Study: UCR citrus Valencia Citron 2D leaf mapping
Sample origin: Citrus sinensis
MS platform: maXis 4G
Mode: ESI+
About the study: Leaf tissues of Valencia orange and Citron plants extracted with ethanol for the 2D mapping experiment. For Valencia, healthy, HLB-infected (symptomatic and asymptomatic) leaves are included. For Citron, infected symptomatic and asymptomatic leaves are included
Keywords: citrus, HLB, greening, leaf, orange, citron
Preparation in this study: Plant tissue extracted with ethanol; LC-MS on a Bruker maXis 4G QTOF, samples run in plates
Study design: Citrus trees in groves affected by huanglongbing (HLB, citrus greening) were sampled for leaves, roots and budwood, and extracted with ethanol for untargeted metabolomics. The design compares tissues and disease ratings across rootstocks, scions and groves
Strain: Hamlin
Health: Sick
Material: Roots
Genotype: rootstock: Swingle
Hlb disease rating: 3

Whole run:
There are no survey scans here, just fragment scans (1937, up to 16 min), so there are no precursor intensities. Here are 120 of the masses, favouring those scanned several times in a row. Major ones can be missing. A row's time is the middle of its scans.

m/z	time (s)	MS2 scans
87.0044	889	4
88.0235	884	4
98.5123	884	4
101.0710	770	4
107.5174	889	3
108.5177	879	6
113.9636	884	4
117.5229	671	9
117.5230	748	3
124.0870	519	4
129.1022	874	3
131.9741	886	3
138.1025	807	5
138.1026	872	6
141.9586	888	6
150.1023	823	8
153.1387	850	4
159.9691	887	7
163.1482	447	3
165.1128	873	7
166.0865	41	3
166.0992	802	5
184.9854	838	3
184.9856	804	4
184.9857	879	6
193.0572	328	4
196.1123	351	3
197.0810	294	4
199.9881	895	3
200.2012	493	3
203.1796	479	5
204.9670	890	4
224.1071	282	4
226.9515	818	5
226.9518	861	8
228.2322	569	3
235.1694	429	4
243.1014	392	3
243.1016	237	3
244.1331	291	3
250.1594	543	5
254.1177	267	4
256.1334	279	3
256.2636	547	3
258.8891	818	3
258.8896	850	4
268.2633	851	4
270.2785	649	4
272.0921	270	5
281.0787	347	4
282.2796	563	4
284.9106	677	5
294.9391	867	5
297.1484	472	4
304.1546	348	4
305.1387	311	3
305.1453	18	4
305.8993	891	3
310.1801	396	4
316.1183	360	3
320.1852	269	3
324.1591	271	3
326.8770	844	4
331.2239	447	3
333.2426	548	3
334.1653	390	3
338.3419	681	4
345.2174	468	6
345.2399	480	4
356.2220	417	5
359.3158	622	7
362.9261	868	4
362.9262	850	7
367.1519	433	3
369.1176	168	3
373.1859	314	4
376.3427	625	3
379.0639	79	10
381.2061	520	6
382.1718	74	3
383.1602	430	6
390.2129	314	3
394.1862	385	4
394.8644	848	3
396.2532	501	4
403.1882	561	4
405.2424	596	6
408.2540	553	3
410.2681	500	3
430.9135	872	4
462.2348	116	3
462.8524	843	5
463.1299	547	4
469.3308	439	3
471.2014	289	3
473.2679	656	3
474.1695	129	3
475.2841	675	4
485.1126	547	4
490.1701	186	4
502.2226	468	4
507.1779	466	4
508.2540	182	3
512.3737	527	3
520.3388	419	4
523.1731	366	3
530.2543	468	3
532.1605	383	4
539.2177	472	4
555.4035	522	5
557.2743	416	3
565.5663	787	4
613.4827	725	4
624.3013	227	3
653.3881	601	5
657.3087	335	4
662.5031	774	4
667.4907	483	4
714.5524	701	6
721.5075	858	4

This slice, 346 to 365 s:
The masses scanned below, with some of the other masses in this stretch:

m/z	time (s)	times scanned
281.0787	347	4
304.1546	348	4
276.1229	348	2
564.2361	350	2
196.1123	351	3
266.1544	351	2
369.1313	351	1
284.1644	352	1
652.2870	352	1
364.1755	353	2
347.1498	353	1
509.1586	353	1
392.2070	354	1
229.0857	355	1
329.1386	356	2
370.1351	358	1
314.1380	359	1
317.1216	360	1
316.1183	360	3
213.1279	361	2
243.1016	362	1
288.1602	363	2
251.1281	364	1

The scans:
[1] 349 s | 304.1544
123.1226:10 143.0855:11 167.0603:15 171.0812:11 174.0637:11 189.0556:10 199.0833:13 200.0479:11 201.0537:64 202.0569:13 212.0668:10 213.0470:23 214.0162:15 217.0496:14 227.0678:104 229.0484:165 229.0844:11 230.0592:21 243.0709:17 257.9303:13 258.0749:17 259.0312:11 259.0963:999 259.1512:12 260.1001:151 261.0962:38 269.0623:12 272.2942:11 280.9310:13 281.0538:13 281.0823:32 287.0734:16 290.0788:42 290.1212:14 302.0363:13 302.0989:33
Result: Neutral losses: C2H7N to 259.0963. Ion formula probably C17H22NO4+. Confidence 0.73.

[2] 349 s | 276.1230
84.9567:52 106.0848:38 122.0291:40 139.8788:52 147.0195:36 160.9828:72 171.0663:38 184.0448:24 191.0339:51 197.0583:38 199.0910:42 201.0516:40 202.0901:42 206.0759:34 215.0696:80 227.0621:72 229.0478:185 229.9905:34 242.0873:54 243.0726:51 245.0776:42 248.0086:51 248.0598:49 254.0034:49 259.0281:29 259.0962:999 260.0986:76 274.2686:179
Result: Ion formula C15H18NO4+; adduct and structure open. Confidence 0.97.

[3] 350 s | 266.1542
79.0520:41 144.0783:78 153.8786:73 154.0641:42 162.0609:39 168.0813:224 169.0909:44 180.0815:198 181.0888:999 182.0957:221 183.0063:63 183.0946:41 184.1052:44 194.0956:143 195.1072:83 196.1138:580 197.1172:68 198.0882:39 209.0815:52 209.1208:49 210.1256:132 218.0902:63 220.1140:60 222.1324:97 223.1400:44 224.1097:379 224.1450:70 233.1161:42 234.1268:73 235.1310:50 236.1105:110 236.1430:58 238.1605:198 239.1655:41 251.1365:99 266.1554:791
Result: Ion formula C18H20NO+; adduct and structure open. Confidence 1.00.

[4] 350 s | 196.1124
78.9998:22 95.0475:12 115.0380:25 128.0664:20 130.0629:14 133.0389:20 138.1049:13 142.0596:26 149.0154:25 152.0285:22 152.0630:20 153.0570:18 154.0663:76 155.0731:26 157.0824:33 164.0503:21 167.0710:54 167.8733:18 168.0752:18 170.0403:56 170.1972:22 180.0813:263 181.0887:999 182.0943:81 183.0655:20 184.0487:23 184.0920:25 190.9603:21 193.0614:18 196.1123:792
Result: Ion C14H14N+, likely [M+H]+ of C14H13N; structure open. Confidence 0.92.

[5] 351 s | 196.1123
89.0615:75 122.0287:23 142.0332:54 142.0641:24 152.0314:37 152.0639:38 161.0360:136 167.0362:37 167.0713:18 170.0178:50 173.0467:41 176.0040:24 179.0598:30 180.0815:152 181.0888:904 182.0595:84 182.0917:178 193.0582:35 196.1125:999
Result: Ion formula C14H14N+; adduct and structure open. Possibly formed in the source. Confidence 0.93.

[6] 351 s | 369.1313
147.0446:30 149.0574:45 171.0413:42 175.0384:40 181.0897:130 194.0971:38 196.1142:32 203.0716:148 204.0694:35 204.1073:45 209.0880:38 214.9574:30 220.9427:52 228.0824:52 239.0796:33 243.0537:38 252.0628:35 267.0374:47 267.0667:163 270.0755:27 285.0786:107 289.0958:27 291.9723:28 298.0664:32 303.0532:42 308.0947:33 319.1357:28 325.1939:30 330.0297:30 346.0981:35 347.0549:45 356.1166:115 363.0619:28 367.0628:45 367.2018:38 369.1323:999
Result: Ion formula probably C19H22NaO6+. This scan alone may not settle the call.

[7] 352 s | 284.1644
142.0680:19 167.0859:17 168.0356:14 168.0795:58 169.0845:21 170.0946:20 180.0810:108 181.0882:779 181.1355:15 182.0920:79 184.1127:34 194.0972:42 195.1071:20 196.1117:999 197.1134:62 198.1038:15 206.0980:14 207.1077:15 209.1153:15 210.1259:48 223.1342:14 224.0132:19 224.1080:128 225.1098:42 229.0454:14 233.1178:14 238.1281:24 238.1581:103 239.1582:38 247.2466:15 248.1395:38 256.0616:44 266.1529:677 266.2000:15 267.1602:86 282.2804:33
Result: Ion C18H22NO2+, likely [M+H]+ of C18H21NO2; structure open. Confidence 0.90.

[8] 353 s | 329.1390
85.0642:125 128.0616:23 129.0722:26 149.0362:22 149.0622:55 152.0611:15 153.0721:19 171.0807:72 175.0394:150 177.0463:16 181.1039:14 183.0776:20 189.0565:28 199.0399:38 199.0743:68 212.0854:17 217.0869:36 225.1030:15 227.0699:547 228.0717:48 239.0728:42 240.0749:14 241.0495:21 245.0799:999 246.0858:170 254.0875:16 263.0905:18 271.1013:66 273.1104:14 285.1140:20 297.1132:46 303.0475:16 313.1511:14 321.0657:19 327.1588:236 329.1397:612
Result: Ion formula C19H21O5+; adduct and structure open. Confidence 1.00. Likely class: Coumarins and derivatives.
Chance of each structure for C19H22O6 [M+H-H2O]+: CC(C)CC(=O)OC1C(O)c2c(ccc3ccc(=O)oc23)OC1(C)C 13% | something else 87%

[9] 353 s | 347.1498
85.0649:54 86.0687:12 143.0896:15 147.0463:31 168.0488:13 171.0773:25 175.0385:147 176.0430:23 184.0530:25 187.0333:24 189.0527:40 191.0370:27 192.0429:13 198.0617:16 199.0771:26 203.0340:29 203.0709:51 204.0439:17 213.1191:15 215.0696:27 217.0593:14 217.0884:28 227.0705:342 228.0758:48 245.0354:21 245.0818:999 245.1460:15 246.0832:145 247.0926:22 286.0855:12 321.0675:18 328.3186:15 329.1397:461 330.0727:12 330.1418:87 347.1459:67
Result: Ion C19H23O6+, likely [M+H]+ of C19H22O6; structure open. Confidence 0.99.
Chance of each structure for C19H22O6 [M+H]+: CC(C)CC(=O)OC1C(O)c2c(ccc3ccc(=O)oc23)OC1(C)C 47% | CCC(C)C(=O)OC1C(O)c2c(ccc3ccc(=O)oc23)OC1(C)C 8% | CC(C)CC(=O)OC1c2c(ccc3ccc(=O)oc23)OC(C)(C)C1O 3% | something else 42%

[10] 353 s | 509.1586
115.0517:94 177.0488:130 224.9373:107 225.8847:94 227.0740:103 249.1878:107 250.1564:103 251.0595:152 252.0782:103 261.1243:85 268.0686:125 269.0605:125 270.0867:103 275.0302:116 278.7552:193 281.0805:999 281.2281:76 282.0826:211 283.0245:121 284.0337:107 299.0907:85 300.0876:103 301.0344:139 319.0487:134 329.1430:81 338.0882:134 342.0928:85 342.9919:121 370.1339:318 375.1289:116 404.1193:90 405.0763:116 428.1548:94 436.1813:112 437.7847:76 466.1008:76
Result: Ion C29H26NaO7+, likely [M+Na]+ of C29H26O7; structure open. This scan alone may not settle the call. Confidence 0.78.

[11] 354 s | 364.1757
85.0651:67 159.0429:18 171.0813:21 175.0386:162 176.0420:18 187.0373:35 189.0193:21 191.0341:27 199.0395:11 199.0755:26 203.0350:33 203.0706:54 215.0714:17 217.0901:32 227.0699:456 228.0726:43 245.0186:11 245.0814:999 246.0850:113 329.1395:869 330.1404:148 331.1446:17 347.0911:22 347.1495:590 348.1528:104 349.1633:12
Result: Comes out with scan 9, and the two masses fit one molecule, C19H22O6, as [M+H]+ there and [M+NH4]+ here. Neutral losses: NH3 to 347.1495, H2O + NH3 to 329.1395. Tentatively CC(C)CC(=O)OC1C(O)c2c(ccc3ccc(=O)oc23)OC1(C)C or a related isomer (C19H22O6, [M+NH4]+). Confidence 0.51. Likely class: Coumarins and derivatives.
Chance of each structure for C19H22O6 [M+NH4]+: CC(C)CC(=O)OC1C(O)c2c(ccc3ccc(=O)oc23)OC1(C)C 34% | CC(C)CC(=O)OC1c2c(ccc3ccc(=O)oc23)OC(C)(C)C1O 8% | CCC(C)C(=O)OC1C(O)c2c(ccc3ccc(=O)oc23)OC1(C)C 6% | CCC(C)C(=O)OC1c2c(ccc3ccc(=O)oc23)OC(C)(C)C1O 3% | something else 49%

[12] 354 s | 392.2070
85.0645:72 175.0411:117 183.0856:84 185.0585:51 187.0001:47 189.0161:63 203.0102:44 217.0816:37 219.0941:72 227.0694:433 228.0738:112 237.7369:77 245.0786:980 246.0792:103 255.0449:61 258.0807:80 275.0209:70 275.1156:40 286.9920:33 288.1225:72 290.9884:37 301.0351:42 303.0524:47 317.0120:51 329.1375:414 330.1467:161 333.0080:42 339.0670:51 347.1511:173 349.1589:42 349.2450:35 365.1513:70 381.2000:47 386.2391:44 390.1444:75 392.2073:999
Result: Neutral losses: C2H7N to 347.1511. Ion formula probably C21H30NO6+. Confidence 0.84.

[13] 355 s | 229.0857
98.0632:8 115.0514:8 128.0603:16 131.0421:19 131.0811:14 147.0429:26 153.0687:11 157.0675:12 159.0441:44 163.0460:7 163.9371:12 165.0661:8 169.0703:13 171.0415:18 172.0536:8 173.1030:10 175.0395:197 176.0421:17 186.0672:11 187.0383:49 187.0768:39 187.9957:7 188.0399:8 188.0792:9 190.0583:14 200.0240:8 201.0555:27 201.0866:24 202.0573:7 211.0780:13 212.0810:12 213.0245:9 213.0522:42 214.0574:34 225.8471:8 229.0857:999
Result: Neutral losses: C2H4 to 201.0555, C3H6 to 187.0383. Ion C14H13O3+, likely [M+H]+ of C14H12O3; structure open. Confidence 0.80. Likely class: Coumarins and derivatives. This scan alone may not settle the call.
Chance of each structure for C14H12O3 [M+H]+: Seselin, CC1(C)C=Cc2c(ccc3ccc(=O)oc23)O1 8% | angenomalin, C=C(C)C1Cc2c(ccc3ccc(=O)oc23)O1 7% | something else 85%

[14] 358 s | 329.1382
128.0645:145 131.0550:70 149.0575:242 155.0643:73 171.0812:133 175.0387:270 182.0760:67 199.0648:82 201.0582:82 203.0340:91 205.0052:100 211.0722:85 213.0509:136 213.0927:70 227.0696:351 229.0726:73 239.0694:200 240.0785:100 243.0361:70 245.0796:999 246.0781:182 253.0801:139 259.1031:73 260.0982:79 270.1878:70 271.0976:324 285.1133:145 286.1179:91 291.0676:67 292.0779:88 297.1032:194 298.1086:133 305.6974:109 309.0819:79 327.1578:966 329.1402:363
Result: Comes out with scan 11, and the two masses fit one molecule, C19H22O6, as [M+NH4]+ there and [M+H-H2O]+ here. That would make the ion C19H21O5+.

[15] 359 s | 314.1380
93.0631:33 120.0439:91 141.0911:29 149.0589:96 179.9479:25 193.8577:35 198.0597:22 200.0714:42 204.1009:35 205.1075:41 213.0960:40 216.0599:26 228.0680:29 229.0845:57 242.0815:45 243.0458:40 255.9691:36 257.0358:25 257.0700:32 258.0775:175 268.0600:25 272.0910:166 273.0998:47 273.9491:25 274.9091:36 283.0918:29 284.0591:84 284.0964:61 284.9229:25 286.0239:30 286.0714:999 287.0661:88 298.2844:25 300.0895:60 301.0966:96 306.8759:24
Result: Neutral losses: C3H6 to 272.0910. Ion formula probably C18H20NO4+. Some main peaks are unassigned, so the spectrum may be mixed.

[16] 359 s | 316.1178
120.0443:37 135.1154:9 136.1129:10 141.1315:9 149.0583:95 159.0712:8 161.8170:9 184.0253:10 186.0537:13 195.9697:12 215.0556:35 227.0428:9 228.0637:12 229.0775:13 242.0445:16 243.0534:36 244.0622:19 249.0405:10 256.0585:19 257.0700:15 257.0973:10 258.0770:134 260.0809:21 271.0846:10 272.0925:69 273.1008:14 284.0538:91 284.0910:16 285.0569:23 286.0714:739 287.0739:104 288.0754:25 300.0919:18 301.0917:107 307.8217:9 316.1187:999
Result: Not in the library, but it fragments like buxifoliadine-H (COc1c(O)ccc2c(=O)c3c(O)cc(O)c(OC)c3n(C)c12) offset by -1.9793 = +CH2 -O. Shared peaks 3, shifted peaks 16. Ion C17H18NO5+, neutral C17H17NO5. The link is tentative.

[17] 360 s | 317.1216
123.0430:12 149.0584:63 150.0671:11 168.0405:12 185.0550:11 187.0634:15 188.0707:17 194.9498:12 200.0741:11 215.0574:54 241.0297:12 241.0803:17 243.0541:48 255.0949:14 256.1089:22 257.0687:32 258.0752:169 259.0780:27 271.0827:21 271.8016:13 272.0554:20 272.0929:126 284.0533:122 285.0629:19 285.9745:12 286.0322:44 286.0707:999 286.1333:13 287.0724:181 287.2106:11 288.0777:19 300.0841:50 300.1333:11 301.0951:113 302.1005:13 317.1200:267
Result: Ion C17H18NO5+, likely [M+H]+ of C17H17NO5; structure open. What was isolated is the M+1 isotope of that ion. Confidence 0.89.

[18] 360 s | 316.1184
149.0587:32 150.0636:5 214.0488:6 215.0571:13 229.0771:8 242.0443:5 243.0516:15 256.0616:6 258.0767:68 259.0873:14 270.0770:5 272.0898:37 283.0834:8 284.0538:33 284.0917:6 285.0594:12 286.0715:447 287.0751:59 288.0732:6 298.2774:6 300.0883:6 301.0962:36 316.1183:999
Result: Level 3: related to the [M+H]+ ion of buxifoliadine-H, COc1c(O)ccc2c(=O)c3c(O)cc(O)c(OC)c3n(C)c12, with +CH2 -O (-1.9793 Da). (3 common, 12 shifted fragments) Formula C17H17NO5, [M+H]+. Treat the relationship as a lead only.

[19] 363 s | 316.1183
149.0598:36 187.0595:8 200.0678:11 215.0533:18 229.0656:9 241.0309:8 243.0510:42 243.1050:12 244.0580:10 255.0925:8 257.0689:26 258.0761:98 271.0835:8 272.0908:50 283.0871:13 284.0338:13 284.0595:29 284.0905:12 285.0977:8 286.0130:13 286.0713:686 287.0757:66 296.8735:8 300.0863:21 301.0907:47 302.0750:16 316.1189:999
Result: Ion C17H18NO5+, likely [M+H]+ of C17H17NO5; structure open. Confidence 0.99. Likely class: Quinolines and derivatives.

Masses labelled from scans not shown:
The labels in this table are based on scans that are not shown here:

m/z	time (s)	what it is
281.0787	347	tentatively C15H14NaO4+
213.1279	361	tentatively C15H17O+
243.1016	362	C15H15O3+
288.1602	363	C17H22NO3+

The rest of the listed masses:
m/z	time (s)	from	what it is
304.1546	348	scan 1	tentatively C17H22NO4+
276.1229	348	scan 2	C15H18NO4+
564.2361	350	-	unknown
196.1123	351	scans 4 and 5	probably C14H13N [M+H]+
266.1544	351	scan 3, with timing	probably [M+H-H2O]+ of the molecule that gives 284.1644 (C18H21NO2)
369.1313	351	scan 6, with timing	probably [M+Na]+ of the molecule that gives 364.1755 (C19H22O6)
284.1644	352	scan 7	probably C18H21NO2 [M+H]+
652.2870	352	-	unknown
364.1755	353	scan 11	tentatively CC(C)CC(=O)OC1C(O)c2c(ccc3ccc(=O)oc23)OC1(C)C or an isomer, C19H22O6 [M+NH4]+
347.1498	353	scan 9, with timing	probably [M+H]+ of the molecule that gives 364.1755 (C19H22O6)
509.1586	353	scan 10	probably C29H26O7 [M+Na]+
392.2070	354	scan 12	tentatively C21H30NO6+
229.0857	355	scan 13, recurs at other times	probably C14H12O3 [M+H]+ (perhaps background, or a peak's tail)
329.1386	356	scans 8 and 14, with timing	probably [M+H-H2O]+ of the molecule that gives 364.1755 (C19H22O6)
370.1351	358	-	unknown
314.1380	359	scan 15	tentatively C18H20NO4+ (the spectrum may be mixed)
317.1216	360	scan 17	perhaps an isotope peak of C17H18NO5+
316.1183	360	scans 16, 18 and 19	probably C17H17NO5 [M+H]+
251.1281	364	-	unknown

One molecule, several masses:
- At 352 s, 2 masses probably come from one molecule, C18H21NO2: 284.1644 [M+H]+ and 266.1544 [M+H-H2O]+.
- At 353 s, 4 masses probably come from one molecule, tentatively CC(C)CC(=O)OC1C(O)c2c(ccc3ccc(=O)oc23)OC1(C)C or an isomer (C19H22O6): 364.1755 [M+NH4]+, 347.1498 [M+H]+, 369.1313 [M+Na]+ and 329.1386 [M+H-H2O]+.